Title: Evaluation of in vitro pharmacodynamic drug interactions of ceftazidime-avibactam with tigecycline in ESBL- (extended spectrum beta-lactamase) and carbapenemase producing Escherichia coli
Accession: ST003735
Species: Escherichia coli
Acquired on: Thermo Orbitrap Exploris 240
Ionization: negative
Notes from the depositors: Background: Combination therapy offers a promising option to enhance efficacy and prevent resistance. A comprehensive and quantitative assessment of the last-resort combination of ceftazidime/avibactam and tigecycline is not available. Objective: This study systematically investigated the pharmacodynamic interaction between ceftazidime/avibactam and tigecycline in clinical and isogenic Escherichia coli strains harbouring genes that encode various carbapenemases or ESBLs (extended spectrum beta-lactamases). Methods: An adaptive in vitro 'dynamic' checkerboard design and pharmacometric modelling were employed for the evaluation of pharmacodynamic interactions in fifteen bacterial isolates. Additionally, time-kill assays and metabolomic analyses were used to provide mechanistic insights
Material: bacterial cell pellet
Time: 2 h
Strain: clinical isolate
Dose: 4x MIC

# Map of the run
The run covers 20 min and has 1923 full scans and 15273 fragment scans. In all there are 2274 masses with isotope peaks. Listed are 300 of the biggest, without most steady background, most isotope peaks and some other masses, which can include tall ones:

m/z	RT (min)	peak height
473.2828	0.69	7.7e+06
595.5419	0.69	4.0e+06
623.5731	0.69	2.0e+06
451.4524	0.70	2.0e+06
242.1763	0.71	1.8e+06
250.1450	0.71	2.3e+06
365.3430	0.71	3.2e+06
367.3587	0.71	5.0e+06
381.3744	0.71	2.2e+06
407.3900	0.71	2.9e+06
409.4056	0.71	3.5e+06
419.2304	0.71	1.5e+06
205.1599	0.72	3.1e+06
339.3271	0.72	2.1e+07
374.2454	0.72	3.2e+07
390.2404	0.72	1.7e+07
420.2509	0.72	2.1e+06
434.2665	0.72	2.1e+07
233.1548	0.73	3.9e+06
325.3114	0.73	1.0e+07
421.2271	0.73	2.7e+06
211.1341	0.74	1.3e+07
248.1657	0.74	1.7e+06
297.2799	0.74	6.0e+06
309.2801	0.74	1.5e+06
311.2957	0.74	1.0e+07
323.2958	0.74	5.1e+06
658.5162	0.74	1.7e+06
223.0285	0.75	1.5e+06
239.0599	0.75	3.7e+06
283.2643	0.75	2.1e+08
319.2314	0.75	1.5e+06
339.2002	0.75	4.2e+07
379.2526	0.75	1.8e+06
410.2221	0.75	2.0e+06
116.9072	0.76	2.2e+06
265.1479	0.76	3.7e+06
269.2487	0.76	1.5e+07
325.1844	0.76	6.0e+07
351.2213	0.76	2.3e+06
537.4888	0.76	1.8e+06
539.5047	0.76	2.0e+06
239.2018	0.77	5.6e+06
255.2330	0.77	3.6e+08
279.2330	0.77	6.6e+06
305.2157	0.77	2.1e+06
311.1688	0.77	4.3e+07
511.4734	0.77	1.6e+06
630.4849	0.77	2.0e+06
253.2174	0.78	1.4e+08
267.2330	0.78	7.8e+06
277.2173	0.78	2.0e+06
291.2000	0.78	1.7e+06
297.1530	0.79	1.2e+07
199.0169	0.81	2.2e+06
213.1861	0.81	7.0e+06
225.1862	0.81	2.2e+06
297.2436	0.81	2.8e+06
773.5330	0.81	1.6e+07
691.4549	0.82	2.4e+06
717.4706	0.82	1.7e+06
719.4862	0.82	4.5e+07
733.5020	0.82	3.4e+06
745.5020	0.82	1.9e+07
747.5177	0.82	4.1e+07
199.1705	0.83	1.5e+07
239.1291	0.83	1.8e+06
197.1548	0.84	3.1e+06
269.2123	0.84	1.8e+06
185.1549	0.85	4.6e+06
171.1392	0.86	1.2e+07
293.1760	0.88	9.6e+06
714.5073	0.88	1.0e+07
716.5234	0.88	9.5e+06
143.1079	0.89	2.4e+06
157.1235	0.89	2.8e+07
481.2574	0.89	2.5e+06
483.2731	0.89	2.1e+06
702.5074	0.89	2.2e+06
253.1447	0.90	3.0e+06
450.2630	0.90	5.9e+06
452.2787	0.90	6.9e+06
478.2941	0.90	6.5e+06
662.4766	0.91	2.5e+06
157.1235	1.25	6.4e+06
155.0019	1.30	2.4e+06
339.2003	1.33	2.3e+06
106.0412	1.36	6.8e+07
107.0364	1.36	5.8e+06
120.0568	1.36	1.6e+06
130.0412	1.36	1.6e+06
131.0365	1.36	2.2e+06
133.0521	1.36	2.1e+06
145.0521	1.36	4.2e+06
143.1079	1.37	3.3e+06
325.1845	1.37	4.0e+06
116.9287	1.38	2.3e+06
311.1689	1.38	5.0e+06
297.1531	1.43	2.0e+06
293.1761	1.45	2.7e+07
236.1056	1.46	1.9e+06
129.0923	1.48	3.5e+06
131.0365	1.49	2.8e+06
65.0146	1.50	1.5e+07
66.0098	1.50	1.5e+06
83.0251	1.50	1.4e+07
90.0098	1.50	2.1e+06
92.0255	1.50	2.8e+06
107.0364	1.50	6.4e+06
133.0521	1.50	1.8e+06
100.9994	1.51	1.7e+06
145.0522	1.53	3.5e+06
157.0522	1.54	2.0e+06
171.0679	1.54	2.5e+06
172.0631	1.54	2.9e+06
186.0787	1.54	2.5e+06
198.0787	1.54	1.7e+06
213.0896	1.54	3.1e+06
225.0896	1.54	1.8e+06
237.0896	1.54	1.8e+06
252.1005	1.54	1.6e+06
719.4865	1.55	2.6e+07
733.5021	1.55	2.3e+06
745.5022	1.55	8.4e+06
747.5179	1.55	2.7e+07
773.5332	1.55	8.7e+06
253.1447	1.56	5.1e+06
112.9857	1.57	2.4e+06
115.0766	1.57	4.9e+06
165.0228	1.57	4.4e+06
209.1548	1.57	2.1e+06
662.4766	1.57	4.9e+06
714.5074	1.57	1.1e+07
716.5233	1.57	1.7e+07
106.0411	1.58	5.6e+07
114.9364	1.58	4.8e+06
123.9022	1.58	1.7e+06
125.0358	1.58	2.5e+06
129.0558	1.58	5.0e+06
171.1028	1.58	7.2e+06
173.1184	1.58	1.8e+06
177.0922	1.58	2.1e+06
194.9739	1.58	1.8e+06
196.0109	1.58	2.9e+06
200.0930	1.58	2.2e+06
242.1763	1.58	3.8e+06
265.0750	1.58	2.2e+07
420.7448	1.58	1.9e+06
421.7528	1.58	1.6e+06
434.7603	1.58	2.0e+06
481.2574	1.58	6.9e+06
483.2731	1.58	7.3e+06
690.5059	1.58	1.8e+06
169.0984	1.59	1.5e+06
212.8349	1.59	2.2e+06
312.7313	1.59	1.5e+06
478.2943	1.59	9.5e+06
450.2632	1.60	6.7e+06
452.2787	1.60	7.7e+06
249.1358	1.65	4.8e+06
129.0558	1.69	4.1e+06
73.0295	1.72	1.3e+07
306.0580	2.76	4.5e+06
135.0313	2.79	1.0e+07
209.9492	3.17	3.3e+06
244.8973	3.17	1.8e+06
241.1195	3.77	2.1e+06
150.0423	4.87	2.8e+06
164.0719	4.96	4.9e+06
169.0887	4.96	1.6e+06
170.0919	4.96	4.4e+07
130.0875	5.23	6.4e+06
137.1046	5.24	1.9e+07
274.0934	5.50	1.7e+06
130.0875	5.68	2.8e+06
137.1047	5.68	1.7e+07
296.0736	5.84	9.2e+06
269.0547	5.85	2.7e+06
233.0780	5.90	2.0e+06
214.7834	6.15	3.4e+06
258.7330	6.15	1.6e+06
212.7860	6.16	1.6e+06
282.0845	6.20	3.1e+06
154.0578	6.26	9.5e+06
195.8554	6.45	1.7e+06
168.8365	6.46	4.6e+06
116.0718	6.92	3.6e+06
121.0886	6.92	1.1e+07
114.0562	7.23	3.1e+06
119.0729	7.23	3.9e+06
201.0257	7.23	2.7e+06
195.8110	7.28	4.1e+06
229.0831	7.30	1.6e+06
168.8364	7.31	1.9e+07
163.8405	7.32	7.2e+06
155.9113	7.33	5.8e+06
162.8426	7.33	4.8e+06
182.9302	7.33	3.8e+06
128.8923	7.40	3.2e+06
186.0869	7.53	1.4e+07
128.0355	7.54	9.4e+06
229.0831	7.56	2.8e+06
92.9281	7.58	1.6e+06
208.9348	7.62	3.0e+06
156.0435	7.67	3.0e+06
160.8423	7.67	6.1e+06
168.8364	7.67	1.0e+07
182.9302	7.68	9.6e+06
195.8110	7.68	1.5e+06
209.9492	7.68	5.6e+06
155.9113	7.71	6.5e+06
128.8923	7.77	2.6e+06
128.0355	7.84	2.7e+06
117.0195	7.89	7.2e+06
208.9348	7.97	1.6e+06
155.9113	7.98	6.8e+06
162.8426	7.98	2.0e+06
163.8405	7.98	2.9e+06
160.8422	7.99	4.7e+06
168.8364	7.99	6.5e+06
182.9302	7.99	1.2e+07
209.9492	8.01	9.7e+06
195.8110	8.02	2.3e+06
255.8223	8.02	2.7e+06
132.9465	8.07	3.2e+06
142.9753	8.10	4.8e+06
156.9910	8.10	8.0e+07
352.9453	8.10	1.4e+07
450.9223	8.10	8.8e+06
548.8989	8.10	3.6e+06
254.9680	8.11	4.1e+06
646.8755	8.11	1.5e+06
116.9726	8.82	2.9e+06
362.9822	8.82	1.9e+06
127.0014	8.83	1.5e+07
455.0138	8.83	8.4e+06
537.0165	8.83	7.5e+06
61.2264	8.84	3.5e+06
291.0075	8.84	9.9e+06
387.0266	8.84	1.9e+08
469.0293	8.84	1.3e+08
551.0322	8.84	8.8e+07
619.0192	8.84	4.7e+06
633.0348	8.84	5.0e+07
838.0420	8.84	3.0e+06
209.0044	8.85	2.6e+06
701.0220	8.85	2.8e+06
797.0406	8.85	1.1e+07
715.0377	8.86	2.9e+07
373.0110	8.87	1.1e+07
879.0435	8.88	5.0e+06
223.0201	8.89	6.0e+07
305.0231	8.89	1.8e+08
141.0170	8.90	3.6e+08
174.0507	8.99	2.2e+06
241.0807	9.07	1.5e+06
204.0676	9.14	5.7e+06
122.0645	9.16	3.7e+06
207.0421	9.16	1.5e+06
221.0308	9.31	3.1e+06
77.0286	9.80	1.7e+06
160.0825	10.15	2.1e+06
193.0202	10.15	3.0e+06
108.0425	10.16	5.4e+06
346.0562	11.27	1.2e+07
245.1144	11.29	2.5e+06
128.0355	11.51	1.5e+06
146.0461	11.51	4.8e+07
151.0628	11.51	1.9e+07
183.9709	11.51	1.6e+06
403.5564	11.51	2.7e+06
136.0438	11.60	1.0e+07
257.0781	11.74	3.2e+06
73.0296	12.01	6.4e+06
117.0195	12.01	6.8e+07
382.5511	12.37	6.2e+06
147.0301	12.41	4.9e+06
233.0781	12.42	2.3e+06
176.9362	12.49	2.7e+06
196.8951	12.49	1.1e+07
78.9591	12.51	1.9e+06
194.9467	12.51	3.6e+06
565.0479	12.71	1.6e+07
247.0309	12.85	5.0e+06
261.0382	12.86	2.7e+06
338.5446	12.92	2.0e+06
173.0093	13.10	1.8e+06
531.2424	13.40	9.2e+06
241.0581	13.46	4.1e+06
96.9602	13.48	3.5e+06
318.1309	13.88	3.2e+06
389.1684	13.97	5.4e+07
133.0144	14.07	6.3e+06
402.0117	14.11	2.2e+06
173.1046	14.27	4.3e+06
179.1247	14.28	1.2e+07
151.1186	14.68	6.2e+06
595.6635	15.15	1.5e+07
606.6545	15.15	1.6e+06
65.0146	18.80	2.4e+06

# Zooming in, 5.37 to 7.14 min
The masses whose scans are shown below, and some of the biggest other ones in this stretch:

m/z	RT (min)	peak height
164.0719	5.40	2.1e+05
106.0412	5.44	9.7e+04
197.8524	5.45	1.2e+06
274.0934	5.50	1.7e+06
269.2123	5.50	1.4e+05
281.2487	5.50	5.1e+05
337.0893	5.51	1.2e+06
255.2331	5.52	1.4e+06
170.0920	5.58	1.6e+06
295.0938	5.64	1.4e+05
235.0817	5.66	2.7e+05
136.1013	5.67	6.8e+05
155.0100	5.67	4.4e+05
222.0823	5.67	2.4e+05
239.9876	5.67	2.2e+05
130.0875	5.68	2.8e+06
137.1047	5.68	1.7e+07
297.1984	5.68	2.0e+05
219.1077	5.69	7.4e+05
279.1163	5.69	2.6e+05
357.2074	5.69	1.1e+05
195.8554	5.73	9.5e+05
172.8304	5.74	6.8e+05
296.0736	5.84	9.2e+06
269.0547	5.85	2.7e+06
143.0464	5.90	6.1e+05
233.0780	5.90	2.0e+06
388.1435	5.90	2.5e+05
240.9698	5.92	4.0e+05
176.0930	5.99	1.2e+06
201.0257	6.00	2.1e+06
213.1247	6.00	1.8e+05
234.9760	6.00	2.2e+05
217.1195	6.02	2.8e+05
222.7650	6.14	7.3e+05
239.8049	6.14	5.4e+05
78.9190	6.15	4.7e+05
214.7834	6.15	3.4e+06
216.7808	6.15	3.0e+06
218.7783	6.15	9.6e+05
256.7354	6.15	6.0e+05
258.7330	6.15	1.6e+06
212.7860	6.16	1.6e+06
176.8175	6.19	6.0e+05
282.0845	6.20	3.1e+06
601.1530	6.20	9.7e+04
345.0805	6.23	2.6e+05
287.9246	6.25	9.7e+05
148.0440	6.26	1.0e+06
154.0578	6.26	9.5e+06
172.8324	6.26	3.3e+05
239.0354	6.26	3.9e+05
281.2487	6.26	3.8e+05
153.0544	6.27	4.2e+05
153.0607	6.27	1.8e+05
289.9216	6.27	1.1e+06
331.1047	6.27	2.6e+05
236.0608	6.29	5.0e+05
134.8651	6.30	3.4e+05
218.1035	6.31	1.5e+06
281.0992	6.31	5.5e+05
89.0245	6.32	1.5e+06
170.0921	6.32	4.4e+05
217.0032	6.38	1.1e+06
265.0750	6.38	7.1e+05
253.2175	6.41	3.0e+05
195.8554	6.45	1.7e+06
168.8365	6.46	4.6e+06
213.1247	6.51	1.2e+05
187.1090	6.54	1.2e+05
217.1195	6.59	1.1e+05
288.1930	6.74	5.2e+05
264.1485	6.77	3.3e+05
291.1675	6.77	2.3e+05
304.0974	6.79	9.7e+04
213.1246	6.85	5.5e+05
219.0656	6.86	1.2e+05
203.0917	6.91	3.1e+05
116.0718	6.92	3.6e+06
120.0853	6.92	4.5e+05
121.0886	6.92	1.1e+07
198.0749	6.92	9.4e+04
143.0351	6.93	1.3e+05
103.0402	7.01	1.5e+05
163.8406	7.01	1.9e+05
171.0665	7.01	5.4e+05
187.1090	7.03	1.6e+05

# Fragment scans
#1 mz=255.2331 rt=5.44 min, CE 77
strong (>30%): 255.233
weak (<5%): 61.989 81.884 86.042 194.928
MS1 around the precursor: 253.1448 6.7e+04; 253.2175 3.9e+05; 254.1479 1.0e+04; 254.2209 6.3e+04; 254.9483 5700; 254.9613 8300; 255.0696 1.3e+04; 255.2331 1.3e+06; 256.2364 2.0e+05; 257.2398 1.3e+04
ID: Tentative composition C16H31O2-.

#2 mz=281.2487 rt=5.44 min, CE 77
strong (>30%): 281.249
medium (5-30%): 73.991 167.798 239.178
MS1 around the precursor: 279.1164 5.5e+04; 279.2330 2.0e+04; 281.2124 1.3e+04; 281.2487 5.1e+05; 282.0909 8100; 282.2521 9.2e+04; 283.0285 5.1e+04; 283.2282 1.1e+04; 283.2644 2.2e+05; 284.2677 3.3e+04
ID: Ion formula C18H33O2-; adduct and structure open.

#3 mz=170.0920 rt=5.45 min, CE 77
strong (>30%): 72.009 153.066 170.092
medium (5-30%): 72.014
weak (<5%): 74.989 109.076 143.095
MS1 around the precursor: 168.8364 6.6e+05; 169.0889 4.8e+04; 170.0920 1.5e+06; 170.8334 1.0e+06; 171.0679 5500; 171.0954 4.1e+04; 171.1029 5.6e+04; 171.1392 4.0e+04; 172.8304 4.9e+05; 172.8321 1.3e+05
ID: Mass differences fit NH3 to 153.066.

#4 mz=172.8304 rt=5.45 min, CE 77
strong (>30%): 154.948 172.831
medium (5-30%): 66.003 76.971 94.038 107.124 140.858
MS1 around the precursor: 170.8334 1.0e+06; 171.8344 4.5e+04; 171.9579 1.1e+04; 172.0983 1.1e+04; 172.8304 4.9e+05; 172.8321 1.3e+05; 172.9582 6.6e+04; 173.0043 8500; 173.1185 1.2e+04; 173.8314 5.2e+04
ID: Likely inorganic or metal-containing ion. This scan alone may not settle the call. Estimated probability 0.78.

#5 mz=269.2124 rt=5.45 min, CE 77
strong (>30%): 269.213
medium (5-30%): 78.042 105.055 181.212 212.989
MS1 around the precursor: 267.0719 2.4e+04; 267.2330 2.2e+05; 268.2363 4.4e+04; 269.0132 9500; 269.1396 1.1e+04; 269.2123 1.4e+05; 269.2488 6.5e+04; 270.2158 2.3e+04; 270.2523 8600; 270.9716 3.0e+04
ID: Tentative composition C16H29O3-. This scan alone may not settle the call.

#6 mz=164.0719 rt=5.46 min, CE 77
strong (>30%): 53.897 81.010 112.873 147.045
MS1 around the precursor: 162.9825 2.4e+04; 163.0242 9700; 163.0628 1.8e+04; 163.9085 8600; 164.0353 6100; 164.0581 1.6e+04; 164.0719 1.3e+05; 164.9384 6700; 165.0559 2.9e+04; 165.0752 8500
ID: Ion formula C9H10NO2-; adduct and structure open. Some main peaks are unassigned, so the spectrum may be mixed.

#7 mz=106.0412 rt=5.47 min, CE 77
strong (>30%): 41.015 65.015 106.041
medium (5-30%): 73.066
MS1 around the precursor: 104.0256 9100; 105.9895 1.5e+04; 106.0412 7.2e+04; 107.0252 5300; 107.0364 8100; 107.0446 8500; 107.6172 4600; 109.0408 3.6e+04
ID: Ion C5H4N3-, likely [M-H]- of C5H5N3; structure open. Estimated probability 0.89.
Assigned peaks: 65.015 C3HN2-; 106.041 precursor

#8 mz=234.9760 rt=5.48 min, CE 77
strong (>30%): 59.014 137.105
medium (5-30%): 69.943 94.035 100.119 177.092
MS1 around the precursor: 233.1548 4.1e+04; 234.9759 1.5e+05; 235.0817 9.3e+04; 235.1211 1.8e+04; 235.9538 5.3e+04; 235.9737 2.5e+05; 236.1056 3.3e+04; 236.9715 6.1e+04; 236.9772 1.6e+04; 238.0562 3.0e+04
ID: Likely inorganic or metal-containing ion. This scan alone may not settle the call. Estimated probability 0.78.

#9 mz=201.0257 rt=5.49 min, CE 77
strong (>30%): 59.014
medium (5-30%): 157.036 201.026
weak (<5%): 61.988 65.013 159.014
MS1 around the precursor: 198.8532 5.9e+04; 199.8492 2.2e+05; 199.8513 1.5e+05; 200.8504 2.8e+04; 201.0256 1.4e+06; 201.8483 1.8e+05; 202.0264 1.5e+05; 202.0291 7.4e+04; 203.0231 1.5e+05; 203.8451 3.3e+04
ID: Formula candidates: C5H13O4S2-, score 0.11.

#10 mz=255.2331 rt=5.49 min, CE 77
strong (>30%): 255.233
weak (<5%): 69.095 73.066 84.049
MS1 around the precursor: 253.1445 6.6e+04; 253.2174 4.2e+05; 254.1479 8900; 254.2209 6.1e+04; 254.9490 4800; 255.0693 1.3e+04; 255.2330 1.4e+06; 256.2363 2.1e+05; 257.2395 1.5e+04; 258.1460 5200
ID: Tentative composition C16H31O2-.

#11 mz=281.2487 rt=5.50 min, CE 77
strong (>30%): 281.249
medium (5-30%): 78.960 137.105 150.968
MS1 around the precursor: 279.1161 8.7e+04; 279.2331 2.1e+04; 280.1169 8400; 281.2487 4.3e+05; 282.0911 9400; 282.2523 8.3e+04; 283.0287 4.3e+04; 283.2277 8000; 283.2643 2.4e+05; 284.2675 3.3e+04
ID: Ion C18H33O2-, likely [M-H]- of C18H34O2; structure open.

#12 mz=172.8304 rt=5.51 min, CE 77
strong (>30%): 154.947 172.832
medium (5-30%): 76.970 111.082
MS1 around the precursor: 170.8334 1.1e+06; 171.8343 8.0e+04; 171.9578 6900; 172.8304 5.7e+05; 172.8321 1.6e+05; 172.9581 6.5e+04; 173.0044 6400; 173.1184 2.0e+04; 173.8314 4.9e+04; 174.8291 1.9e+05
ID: Likely inorganic or metal-containing ion. This scan alone may not settle the call. Estimated probability 0.78.

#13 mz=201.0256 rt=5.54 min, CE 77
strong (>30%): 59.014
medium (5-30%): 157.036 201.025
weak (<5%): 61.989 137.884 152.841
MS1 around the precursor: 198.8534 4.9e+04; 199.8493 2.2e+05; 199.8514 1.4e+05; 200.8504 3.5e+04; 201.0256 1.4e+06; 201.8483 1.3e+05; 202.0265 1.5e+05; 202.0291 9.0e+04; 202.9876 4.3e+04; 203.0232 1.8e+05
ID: Formula candidates: C5H13O4S2-, score 0.13.

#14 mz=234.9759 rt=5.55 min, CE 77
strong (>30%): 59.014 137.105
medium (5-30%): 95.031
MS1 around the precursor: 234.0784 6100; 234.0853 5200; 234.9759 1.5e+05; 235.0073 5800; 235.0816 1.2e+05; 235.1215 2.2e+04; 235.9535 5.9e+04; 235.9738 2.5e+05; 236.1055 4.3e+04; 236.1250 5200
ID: Likely inorganic or metal-containing ion. This scan alone may not settle the call. Estimated probability 0.78. The spectrum may be mixed.

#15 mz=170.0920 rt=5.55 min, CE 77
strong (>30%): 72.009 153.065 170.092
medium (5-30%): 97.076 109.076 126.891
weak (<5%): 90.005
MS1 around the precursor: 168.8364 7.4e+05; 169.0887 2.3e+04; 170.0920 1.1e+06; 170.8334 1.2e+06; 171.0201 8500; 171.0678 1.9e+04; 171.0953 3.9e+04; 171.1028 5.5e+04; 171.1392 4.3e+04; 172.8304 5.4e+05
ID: Mass differences fit NH3 to 153.065.

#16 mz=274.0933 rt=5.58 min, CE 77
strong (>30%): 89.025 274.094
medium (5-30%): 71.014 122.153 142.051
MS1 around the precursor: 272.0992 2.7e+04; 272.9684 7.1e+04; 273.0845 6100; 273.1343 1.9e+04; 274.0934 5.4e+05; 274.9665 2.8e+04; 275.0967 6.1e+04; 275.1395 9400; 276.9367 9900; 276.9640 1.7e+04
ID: Ion C11H16NO7-, likely [M-H]- of C11H17NO7; structure open. Estimated probability 0.81.
Assigned peaks: 71.014 C3H3O2-; 89.025 C3H5O3-; 142.051 C6H8NO3-; 274.094 precursor
Possible structures for C11H17NO7 [M-H]- (probability): CC(O)=NC1C2OCC(O2)C(O)C1OC(C)C(=O)O (0.37); CC(=O)NC1C2COC(O2)C(O)C1OC(C)C(=O)O (0.06); CC1OC(C2OC(=O)CN(C)C2=O)C(O)C(O)C1O (0.05); none of these (0.52)

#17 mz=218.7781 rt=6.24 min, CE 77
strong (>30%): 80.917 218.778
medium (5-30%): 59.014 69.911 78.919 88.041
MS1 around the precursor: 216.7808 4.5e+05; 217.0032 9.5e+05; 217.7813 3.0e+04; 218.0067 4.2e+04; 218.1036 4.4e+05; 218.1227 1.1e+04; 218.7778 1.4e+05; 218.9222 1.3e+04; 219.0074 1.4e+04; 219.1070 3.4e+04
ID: Not annotated.

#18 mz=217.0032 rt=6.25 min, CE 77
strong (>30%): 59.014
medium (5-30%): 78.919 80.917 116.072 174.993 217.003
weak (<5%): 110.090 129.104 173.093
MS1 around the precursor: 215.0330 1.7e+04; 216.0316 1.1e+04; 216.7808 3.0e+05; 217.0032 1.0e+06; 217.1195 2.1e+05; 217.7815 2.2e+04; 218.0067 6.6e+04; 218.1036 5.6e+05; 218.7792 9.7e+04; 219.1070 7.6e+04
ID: Formula candidates: C4H11O6P2-, score 0.10. Mass differences fit C2H2O to 174.993.

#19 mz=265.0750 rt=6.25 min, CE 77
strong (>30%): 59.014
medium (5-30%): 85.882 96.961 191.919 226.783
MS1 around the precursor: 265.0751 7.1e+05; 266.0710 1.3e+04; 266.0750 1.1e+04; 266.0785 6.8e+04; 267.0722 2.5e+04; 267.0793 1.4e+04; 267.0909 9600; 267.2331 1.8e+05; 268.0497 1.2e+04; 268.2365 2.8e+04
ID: Tentative composition C10H17O6S-. Estimated probability 0.67.
Assigned peaks: 59.014 C2H3O2-; 96.961 HO4S-

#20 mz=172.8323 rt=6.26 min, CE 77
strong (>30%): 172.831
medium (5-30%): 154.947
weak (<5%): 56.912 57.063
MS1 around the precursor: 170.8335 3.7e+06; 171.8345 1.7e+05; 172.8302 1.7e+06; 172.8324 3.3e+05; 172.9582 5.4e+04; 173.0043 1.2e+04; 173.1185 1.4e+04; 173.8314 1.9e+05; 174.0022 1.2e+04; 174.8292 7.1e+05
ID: Likely inorganic or metal-containing ion. Estimated probability 0.80.

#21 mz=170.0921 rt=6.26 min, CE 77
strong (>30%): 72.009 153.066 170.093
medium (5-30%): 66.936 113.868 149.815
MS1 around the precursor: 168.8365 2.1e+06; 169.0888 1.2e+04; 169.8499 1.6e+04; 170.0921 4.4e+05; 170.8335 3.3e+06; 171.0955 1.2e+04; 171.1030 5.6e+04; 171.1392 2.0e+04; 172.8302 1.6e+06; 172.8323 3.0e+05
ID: Mass differences fit NH3 to 153.066.

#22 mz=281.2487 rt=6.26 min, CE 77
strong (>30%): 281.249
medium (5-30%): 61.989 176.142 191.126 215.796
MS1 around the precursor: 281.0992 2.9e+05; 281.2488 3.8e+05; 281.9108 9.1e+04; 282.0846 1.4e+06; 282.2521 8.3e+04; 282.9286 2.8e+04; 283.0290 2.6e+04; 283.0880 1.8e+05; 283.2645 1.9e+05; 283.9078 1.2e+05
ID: Ion formula C18H33O2-; adduct and structure open.

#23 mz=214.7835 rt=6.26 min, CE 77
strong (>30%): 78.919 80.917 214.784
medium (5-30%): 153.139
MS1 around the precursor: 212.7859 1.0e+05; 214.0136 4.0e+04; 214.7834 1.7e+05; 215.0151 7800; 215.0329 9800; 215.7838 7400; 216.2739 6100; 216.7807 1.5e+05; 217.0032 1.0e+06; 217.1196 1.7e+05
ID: Likely inorganic or metal-containing ion. This scan alone may not settle the call. Estimated probability 0.78.

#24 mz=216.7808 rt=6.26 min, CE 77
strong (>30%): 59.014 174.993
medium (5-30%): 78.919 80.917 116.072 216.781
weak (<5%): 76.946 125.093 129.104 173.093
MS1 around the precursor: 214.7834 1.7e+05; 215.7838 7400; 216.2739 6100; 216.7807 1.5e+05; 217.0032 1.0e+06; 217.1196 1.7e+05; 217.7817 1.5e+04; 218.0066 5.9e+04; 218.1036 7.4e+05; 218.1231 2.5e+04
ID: Likely inorganic or metal-containing ion. This scan alone may not settle the call. Estimated probability 0.78. The spectrum may be mixed.

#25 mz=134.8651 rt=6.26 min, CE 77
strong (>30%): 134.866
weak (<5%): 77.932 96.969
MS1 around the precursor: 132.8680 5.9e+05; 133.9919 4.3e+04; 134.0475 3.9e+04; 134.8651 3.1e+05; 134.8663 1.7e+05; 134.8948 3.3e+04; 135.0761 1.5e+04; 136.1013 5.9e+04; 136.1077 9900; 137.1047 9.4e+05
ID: Likely inorganic or metal-containing ion. This scan alone may not settle the call. Estimated probability 0.78.

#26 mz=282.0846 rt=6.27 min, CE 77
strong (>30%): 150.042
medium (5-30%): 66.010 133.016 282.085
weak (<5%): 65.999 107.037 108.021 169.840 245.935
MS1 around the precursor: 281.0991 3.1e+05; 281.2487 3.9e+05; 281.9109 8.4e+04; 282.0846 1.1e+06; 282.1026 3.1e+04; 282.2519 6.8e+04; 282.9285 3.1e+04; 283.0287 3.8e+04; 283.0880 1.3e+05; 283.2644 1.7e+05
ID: Likely Guanosine, Nc1nc2c(ncn2C2OC(CO)C(O)C2O)c(=O)[nH]1 (C10H13N5O5, [M-H]-). Estimated probability 0.83. Likely class: Purine nucleosides.
Assigned peaks: 150.042 C5H4N5O- (piece *n1cnc2c(=O)[nH]c(N)nc21); 282.085 precursor
Possible structures for C10H13N5O5 [M-H]- (probability): Guanosine, Nc1nc2c(ncn2C2OC(CO)C(O)C2O)c(=O)[nH]1 (0.83); none of these (0.17)

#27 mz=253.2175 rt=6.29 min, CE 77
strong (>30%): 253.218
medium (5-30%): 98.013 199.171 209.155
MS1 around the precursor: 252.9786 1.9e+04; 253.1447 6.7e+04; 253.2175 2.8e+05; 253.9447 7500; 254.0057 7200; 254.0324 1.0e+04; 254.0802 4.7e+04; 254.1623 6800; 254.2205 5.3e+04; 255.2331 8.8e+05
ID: Ion C16H29O2-, likely [M-H]- of C16H30O2; structure open. Estimated probability 0.78.
Assigned peaks: 199.171 C12H23O2-; 209.155 C13H21O2-; 253.218 precursor

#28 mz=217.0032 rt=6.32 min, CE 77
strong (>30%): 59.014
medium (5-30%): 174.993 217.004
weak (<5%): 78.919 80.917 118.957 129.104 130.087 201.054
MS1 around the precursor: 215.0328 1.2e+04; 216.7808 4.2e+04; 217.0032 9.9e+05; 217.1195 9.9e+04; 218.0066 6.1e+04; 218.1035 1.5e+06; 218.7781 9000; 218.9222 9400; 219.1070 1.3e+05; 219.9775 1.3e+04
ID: Formula candidates: C4H11O6P2-, score 0.24; C5H5N4O4S-, score 0.10. Mass differences fit C2H2O to 174.993.

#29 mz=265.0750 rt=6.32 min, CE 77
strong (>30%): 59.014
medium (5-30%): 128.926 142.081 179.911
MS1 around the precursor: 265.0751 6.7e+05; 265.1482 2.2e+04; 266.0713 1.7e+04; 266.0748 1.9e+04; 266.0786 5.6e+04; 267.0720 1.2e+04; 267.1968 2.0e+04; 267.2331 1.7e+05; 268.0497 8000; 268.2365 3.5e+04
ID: Tentative composition C10H17O6S-. This scan alone may not settle the call. Estimated probability 0.87.
Assigned peaks: 59.014 C2H3O2-

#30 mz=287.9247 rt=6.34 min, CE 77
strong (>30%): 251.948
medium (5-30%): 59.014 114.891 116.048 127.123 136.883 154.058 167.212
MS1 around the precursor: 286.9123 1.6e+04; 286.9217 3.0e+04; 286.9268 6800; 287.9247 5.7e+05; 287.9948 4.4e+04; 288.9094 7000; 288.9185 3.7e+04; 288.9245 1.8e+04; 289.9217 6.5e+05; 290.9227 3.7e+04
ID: Mass differences fit HCl to 251.948.

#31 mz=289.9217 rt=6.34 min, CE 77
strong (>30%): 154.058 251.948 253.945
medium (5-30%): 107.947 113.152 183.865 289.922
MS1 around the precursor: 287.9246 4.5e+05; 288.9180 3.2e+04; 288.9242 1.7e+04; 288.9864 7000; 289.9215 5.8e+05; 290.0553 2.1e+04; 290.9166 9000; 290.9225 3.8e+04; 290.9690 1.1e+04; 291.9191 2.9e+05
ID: Likely inorganic or metal-containing ion. Estimated probability 0.80.

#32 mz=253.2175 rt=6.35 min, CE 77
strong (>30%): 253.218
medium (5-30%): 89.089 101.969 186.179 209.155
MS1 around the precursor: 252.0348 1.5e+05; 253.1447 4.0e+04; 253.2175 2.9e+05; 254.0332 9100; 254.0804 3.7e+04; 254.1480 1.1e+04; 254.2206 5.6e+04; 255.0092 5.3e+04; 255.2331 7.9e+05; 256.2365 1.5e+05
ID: Ion C16H29O2-, likely [M-H]- of C16H30O2; structure open.

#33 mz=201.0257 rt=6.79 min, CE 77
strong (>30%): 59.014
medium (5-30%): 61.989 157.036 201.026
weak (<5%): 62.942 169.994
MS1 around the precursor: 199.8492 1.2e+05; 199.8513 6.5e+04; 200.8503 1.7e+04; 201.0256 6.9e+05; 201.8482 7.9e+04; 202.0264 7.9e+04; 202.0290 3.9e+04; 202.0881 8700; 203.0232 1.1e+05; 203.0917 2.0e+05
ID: Formula candidates: C5H13O4S2-, score 0.08.

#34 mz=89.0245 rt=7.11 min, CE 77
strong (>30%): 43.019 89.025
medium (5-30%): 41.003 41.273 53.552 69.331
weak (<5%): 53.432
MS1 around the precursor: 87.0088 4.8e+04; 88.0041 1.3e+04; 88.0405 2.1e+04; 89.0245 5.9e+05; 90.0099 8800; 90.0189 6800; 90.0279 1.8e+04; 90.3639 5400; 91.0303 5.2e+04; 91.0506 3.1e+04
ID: Ion formula C3H5O3-; adduct and structure open. Estimated probability 1.00.
Assigned peaks: 41.003 C2HO-; 43.019 C2H3O-; 89.025 precursor

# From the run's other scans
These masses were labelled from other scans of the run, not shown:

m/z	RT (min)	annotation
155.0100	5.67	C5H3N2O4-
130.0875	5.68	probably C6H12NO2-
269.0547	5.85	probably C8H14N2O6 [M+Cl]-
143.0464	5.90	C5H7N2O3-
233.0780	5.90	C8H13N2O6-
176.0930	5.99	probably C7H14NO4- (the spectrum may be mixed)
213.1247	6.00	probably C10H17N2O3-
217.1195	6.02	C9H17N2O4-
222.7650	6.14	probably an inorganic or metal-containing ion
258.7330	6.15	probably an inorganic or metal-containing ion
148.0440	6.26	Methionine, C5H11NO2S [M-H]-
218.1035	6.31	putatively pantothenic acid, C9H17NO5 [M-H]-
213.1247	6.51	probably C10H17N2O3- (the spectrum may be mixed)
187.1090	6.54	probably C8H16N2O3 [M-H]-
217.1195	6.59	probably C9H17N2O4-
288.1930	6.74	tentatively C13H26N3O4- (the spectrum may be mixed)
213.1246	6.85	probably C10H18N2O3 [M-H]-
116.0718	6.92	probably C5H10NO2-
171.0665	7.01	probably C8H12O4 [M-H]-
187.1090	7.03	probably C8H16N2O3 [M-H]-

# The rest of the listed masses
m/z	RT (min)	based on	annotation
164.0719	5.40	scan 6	probably C9H10NO2- (the spectrum may be mixed)
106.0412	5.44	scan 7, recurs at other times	probably C5H5N3 [M-H]- (perhaps background, or a peak's tail)
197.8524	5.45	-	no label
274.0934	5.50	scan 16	probably C11H17NO7 [M-H]-
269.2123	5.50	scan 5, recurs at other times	tentatively C16H29O3- (perhaps background, or a peak's tail)
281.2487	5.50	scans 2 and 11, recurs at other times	probably C18H34O2 [M-H]- (perhaps background, or a peak's tail)
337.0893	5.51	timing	probably [M+NO3]- of the molecule that gives 274.0934 (C11H17NO7)
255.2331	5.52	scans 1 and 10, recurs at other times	tentatively C16H31O2- (perhaps background, or a peak's tail)
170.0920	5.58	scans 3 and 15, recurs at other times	no label (perhaps background, or a peak's tail)
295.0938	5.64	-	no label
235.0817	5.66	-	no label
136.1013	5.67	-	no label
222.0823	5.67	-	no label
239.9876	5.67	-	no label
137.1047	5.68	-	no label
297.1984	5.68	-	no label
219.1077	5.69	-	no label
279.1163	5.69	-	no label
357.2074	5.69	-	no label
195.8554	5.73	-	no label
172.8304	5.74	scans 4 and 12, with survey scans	probably an isotope peak of 170.8334
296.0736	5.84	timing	probably [M+NO3]- of the molecule that gives 269.0547 (C8H14N2O6)
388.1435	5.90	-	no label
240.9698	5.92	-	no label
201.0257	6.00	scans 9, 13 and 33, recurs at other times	no label (perhaps background, or a peak's tail)
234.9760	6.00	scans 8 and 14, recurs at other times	probably an inorganic or metal-containing ion (perhaps background, or a peak's tail)
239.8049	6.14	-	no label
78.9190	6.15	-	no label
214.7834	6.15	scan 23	probably an inorganic or metal-containing ion
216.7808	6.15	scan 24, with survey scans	probably an isotope peak of 214.7834
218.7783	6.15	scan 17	no label
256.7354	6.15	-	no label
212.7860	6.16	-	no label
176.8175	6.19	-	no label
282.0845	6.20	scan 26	likely Guanosine, C10H13N5O5 [M-H]-
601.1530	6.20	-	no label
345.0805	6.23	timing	probably [M+NO3]- of the molecule that gives 282.0845 (likely Guanosine)
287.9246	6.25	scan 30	no label
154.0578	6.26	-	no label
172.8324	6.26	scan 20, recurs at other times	probably an inorganic or metal-containing ion (perhaps background, or a peak's tail)
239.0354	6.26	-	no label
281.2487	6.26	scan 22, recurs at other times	probably C18H33O2- (perhaps background, or a peak's tail)
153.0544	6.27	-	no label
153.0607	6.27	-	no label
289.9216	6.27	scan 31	probably an inorganic or metal-containing ion
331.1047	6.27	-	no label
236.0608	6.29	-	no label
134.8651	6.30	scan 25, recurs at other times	probably an inorganic or metal-containing ion (perhaps background, or a peak's tail)
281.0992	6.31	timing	probably [M+NO3]- of the molecule that gives 218.1035 (putatively pantothenic acid)
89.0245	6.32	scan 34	C3H5O3-
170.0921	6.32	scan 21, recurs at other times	no label (perhaps background, or a peak's tail)
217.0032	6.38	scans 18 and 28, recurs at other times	no label (perhaps background, or a peak's tail)
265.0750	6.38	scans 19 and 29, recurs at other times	tentatively C10H17O6S- (perhaps background, or a peak's tail)
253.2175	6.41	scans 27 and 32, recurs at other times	probably C16H30O2 [M-H]- (perhaps background, or a peak's tail)
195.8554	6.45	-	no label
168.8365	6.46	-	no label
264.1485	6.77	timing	probably [M+Cl]- of the molecule that gives 288.1930 (tentatively C11H23N3O2)
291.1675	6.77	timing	probably [M+NO3]- of the molecule that gives 288.1930 (tentatively C11H23N3O2)
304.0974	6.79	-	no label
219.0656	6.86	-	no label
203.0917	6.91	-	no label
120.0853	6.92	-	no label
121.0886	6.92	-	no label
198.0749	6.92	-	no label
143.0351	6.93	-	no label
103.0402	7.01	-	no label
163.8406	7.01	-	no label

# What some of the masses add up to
- At 5.50 min, 2 masses probably come from one molecule, C11H17NO7: 274.0934 [M-H]- and 337.0893 [M+NO3]-.
- At 5.85 min, 2 masses probably come from one molecule, C8H14N2O6: 269.0547 [M+Cl]- and 296.0736 [M+NO3]-.
- At 6.20 min, 2 masses probably come from one molecule, likely Guanosine (C10H13N5O5): 282.0845 [M-H]- and 345.0805 [M+NO3]-.
- At 6.31 min, 2 masses probably come from one molecule, putatively pantothenic acid (C9H17NO5): 218.1035 [M-H]- and 281.0992 [M+NO3]-.
- At 6.74 min, 3 masses probably come from one molecule, C11H23N3O2: 288.1930 [M+CH3COO]-, 264.1485 [M+Cl]- and 291.1675 [M+NO3]-.